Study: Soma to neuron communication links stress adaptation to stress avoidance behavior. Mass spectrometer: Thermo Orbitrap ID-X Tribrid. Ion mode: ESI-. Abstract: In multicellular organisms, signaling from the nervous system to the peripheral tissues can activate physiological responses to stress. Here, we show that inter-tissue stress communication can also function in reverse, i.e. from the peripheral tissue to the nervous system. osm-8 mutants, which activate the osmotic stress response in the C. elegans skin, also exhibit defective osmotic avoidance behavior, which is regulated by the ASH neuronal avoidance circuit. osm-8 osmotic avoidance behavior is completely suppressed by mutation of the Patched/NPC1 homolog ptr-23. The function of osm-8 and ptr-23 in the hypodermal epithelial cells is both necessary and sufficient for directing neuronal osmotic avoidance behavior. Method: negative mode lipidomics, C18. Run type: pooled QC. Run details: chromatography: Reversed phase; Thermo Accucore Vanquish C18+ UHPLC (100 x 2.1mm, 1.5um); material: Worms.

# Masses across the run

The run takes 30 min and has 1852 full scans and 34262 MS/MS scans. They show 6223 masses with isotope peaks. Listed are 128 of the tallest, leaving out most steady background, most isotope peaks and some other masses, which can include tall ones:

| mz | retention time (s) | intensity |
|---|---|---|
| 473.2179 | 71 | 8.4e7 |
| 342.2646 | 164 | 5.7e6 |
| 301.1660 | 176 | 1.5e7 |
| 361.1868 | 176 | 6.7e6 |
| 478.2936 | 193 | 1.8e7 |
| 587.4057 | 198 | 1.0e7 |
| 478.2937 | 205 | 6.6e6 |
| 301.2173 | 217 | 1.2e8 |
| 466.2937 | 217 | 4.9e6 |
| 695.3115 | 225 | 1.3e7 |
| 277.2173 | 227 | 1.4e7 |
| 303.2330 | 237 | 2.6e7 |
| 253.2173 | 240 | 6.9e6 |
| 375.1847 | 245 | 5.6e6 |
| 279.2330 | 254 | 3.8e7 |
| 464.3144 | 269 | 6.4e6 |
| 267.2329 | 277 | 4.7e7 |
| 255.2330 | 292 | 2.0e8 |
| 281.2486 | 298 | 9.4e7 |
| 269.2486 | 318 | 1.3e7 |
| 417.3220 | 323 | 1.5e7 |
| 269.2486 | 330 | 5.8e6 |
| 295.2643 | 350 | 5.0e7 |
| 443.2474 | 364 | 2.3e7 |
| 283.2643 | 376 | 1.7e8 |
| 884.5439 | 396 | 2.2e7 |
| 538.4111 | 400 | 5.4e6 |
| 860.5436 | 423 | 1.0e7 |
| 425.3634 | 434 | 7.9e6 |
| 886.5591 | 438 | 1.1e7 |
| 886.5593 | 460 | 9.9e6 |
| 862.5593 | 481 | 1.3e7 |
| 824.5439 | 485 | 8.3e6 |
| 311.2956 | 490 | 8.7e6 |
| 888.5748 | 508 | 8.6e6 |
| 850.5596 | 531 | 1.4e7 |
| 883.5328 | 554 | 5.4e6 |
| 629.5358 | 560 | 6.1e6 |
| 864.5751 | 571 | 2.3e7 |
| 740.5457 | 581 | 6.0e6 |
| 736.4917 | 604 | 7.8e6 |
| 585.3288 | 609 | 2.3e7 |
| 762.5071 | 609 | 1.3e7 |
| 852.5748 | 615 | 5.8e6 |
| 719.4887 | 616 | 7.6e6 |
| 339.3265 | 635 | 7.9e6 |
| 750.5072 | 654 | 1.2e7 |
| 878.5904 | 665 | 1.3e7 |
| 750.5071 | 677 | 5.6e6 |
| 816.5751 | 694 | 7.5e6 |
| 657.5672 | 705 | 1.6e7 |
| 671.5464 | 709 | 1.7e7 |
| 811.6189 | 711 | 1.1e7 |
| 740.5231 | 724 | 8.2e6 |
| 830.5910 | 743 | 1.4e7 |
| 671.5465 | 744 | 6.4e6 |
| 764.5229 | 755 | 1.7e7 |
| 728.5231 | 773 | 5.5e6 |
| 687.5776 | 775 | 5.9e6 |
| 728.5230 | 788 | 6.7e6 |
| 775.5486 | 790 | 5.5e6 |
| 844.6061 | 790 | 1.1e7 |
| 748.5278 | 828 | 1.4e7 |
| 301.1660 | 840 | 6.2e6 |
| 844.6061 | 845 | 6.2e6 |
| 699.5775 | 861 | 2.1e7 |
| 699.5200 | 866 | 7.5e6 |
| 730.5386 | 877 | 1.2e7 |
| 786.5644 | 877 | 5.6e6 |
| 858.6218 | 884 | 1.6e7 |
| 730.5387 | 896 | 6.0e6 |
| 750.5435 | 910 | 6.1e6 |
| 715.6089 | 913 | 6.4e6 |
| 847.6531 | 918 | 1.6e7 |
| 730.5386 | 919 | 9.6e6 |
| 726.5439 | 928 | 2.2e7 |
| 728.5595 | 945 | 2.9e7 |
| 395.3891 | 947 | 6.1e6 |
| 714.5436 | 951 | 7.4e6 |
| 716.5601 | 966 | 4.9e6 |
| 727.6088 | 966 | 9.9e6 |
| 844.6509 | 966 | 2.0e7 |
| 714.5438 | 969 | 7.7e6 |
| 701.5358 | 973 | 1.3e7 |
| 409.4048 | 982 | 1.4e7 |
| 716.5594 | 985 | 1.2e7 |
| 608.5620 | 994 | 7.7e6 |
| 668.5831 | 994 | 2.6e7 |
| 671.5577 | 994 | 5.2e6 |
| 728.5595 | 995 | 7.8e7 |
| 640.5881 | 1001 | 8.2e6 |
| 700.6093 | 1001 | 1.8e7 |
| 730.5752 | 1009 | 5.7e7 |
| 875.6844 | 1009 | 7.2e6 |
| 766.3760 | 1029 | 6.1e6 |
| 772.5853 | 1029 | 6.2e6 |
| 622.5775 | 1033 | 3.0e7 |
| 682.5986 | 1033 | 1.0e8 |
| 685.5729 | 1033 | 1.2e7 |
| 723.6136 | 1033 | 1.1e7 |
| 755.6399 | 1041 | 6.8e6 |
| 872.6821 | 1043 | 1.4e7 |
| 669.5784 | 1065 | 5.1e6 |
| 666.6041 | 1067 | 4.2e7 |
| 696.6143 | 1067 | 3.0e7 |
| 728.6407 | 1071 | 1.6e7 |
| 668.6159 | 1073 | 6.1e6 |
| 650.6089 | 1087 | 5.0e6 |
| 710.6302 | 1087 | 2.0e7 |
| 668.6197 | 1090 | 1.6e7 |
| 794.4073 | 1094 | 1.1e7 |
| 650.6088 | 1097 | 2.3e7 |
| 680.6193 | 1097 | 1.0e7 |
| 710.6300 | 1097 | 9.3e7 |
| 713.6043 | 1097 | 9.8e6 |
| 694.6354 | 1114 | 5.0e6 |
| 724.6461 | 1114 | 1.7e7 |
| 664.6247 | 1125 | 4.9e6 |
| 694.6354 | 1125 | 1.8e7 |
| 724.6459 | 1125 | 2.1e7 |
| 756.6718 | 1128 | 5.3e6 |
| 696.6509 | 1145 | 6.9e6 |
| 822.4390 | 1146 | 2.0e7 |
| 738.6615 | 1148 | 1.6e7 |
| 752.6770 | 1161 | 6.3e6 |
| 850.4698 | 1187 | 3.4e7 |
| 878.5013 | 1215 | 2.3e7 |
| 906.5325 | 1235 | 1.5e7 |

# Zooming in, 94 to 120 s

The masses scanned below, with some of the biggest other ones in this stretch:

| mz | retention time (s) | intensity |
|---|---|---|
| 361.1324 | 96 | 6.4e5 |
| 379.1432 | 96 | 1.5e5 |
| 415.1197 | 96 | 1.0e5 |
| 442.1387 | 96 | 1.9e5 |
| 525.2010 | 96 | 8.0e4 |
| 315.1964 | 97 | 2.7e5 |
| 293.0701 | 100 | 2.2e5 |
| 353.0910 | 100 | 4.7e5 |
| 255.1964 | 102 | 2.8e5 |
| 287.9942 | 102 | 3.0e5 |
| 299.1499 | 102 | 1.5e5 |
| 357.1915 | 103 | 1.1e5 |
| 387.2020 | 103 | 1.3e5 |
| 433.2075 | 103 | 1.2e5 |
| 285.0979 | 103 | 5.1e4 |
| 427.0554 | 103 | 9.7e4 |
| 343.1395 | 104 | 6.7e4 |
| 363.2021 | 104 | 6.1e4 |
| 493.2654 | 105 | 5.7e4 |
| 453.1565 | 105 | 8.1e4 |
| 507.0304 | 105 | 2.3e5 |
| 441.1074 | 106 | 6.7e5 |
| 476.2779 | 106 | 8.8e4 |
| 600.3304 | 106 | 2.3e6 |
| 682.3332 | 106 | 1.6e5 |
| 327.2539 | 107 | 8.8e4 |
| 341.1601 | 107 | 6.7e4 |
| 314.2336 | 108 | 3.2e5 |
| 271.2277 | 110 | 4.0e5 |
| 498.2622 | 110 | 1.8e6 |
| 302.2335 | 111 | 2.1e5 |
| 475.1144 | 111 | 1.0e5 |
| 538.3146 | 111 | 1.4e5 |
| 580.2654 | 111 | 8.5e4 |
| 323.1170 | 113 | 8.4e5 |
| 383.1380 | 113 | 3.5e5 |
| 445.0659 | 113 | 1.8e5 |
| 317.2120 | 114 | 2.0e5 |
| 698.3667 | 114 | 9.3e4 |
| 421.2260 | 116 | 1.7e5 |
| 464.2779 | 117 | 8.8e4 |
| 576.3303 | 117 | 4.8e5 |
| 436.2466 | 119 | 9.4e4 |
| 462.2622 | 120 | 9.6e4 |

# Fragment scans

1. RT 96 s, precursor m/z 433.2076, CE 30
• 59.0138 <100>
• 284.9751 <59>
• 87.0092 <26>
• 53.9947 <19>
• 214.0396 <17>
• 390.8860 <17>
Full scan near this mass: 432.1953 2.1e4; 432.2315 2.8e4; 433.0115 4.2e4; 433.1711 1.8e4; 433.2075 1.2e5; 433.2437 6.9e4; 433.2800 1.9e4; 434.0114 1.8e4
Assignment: Tentative composition C20H33O10-. A better scan would help confirm this. Confidence 0.90. The spectrum may be mixed.
Peaks: 59.0138 C2H3O2-; 87.0092 C3H3O3-

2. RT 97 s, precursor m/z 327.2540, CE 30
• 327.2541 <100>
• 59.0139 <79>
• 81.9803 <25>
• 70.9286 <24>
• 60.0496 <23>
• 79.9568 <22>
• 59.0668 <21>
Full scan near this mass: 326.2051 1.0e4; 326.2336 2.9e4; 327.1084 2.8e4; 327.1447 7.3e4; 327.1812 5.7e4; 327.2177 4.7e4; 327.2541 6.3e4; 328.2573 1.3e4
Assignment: Tentative composition C19H35O4-. The spectrum may be mixed.

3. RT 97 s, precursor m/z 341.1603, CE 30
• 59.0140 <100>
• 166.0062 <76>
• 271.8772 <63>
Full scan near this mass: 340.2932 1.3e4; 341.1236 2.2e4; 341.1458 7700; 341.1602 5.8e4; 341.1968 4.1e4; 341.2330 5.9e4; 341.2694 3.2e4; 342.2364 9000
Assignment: Tentative composition C17H25O7-. Confidence 0.54. The spectrum may be mixed.
Peaks: 59.0140 C2H3O2-

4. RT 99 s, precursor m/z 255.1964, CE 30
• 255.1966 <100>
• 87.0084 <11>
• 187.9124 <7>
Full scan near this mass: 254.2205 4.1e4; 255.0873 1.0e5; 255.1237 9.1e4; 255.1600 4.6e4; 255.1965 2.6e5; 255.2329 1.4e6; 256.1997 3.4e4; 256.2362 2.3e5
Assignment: Composition C15H27O3-; not identified further. A better scan would help confirm this. Confidence 0.96. The spectrum may be mixed.
Peaks: 87.0084 C3H3O3-; 255.1966 precursor

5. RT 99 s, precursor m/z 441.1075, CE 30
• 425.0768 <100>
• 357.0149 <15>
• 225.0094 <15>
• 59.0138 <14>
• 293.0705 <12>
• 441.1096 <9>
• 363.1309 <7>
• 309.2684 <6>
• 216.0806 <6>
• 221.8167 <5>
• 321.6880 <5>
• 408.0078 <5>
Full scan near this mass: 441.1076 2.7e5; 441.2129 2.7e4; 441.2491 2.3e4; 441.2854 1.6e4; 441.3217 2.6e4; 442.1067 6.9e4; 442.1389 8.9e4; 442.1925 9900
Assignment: Candidate ion formulas, none certain: C17H21N4O8S-, score 0.15.

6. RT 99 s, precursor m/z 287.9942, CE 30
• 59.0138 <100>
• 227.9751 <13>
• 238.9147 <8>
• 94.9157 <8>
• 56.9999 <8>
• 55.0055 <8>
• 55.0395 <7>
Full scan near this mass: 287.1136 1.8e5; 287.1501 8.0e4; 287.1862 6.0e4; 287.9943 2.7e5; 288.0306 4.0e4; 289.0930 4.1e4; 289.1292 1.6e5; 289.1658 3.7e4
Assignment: Candidate ion formulas, none certain: C8H8N3O5P2-, score 0.08.

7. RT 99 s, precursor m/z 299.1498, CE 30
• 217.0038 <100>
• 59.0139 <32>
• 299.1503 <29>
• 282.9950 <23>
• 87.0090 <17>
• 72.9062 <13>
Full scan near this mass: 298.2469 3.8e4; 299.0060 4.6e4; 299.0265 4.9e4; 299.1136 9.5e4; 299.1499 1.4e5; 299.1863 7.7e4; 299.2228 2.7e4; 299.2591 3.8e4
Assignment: Composition C15H23O6-; not identified further. Another ion of the same compound would help confirm this. The spectrum may be mixed.

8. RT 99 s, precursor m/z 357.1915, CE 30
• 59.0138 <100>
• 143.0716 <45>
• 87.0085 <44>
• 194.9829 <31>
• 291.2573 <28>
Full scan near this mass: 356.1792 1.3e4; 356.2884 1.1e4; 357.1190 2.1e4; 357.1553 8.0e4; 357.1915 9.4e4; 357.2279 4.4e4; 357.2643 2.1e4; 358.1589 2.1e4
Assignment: Tentative composition C18H29O7-. Confidence 0.85. The spectrum may be mixed.
Peaks: 59.0138 C2H3O2-; 87.0085 C3H3O3-; 143.0716 C7H11O3-

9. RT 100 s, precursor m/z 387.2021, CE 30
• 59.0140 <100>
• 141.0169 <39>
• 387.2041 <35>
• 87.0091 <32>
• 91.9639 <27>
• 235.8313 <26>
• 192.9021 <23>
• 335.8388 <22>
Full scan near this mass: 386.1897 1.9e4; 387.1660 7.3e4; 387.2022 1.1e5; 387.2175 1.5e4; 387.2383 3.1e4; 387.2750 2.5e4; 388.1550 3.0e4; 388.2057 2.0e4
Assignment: Tentative composition C19H31O8-. A better scan would help confirm this. The spectrum may be mixed.

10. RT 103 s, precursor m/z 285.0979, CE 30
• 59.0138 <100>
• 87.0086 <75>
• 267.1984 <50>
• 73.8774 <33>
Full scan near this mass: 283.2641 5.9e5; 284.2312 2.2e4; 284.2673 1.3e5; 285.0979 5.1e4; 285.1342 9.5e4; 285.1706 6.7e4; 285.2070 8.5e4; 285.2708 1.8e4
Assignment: Composition C13H17O7-; not identified further. Confidence 0.92.
Peaks: 59.0138 C2H3O2-; 87.0086 C3H3O3-

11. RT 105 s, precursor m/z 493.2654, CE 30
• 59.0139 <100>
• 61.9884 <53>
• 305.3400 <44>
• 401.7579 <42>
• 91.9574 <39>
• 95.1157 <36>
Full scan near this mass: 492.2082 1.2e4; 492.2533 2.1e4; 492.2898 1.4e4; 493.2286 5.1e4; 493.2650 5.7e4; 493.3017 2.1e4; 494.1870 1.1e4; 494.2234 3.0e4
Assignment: Tentative composition C23H41O11-. Another ion of the same compound would help confirm this. Some main peaks are unassigned, so the spectrum may be mixed. The spectrum may be mixed.

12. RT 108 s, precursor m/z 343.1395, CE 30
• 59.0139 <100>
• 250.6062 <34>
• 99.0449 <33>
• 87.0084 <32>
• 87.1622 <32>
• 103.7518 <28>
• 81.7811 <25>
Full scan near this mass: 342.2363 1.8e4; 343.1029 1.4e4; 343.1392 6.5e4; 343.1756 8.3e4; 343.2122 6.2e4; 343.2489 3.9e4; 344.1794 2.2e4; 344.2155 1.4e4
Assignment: Composition C16H23O8-; not identified further. Confidence 0.97. The spectrum may be mixed.
Peaks: 59.0139 C2H3O2-; 87.0084 C3H3O3-; 99.0449 C5H7O2-

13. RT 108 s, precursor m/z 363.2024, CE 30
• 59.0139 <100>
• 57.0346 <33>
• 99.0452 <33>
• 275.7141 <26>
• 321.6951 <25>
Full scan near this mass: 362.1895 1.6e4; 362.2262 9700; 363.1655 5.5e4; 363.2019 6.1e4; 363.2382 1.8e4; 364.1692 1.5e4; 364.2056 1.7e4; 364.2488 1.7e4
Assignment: Tentative composition C17H31O8-. Confidence 0.85. The spectrum may be mixed.
Peaks: 57.0346 C3H5O-; 59.0139 C2H3O2-; 99.0452 C5H7O2-

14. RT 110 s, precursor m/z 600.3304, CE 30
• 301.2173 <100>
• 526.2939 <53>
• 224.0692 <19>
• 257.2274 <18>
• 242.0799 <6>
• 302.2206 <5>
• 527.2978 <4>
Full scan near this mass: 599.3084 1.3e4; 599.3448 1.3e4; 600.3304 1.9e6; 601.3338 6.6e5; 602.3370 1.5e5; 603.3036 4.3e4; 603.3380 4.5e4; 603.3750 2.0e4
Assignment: Composition C30H51NO9P-; not identified further. Confidence 0.91. Likely class: Glycerophospholipids.
Peaks: 224.0692 C7H15NO5P-; 242.0799 C7H17NO6P-; 257.2274 C19H29-; 301.2173 C20H29O2-; 526.2939 C27H45NO7P-

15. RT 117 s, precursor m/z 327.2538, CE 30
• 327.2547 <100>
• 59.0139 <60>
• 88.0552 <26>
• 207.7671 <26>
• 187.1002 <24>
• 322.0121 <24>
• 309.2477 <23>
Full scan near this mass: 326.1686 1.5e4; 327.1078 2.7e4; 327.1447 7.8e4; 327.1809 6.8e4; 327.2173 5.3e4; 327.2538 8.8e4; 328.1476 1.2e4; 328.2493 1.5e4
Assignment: Tentative composition C19H35O4-. The spectrum may be mixed.

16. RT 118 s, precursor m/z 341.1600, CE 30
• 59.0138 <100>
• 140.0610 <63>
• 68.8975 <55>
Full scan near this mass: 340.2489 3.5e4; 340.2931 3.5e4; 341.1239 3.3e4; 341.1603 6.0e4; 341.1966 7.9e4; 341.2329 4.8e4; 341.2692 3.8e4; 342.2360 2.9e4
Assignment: Composition C17H25O7-; not identified further. A better scan would help confirm this. The spectrum may be mixed.

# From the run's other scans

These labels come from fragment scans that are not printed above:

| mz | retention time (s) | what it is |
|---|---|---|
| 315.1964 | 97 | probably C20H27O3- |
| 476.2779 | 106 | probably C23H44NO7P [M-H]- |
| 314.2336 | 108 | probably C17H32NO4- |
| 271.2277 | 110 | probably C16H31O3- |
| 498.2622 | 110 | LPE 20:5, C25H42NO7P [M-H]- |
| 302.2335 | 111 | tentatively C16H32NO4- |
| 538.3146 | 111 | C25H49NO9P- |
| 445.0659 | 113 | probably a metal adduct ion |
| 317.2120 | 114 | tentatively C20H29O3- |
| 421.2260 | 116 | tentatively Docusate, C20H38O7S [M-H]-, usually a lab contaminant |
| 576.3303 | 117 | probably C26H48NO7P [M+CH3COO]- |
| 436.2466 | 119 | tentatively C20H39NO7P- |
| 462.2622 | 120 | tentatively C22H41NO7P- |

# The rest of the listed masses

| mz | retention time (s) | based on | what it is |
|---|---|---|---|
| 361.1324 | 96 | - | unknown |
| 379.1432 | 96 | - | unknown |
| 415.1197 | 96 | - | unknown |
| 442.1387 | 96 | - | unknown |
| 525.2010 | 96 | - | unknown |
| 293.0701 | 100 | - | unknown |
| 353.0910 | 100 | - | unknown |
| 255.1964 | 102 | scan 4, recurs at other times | probably C15H27O3- (the spectrum may be mixed) (perhaps background, or a peak's tail) |
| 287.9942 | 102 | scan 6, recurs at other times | unknown (perhaps background, or a peak's tail) |
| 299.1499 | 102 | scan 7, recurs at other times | probably C15H23O6- (the spectrum may be mixed) (perhaps background, or a peak's tail) |
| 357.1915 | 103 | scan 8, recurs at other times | tentatively C18H29O7- (the spectrum may be mixed) (perhaps background, or a peak's tail) |
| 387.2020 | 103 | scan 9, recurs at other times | tentatively C19H31O8- (the spectrum may be mixed) (perhaps background, or a peak's tail) |
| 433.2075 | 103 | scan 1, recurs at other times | tentatively C20H33O10- (the spectrum may be mixed) (perhaps background, or a peak's tail) |
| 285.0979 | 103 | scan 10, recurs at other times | C13H17O7- (perhaps background, or a peak's tail) |
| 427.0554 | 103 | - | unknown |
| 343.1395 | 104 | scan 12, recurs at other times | C16H23O8- (the spectrum may be mixed) (perhaps background, or a peak's tail) |
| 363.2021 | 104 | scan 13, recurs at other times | tentatively C17H31O8- (the spectrum may be mixed) (perhaps background, or a peak's tail) |
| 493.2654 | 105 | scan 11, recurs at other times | tentatively C23H41O11- (the spectrum may be mixed) (perhaps background, or a peak's tail) |
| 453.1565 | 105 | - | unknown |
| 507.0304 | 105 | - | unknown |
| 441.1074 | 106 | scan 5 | unknown |
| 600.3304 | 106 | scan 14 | C30H51NO9P- |
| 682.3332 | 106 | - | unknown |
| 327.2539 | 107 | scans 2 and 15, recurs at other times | tentatively C19H35O4- (the spectrum may be mixed) (perhaps background, or a peak's tail) |
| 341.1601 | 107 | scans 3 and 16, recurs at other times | tentatively C17H25O7- (the spectrum may be mixed) (perhaps background, or a peak's tail) |
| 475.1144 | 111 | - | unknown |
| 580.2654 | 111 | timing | probably [M-H+CH3COONa]- of the molecule that gives 498.2622 (LPE 20:5) |
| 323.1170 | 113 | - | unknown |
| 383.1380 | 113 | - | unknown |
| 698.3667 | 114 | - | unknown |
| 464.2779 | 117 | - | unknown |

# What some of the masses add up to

- At 110 s, 2 masses probably come from one molecule, LPE 20:5 (C25H42NO7P): 498.2622 [M-H]- and 580.2654 [M-H+CH3COONa]-.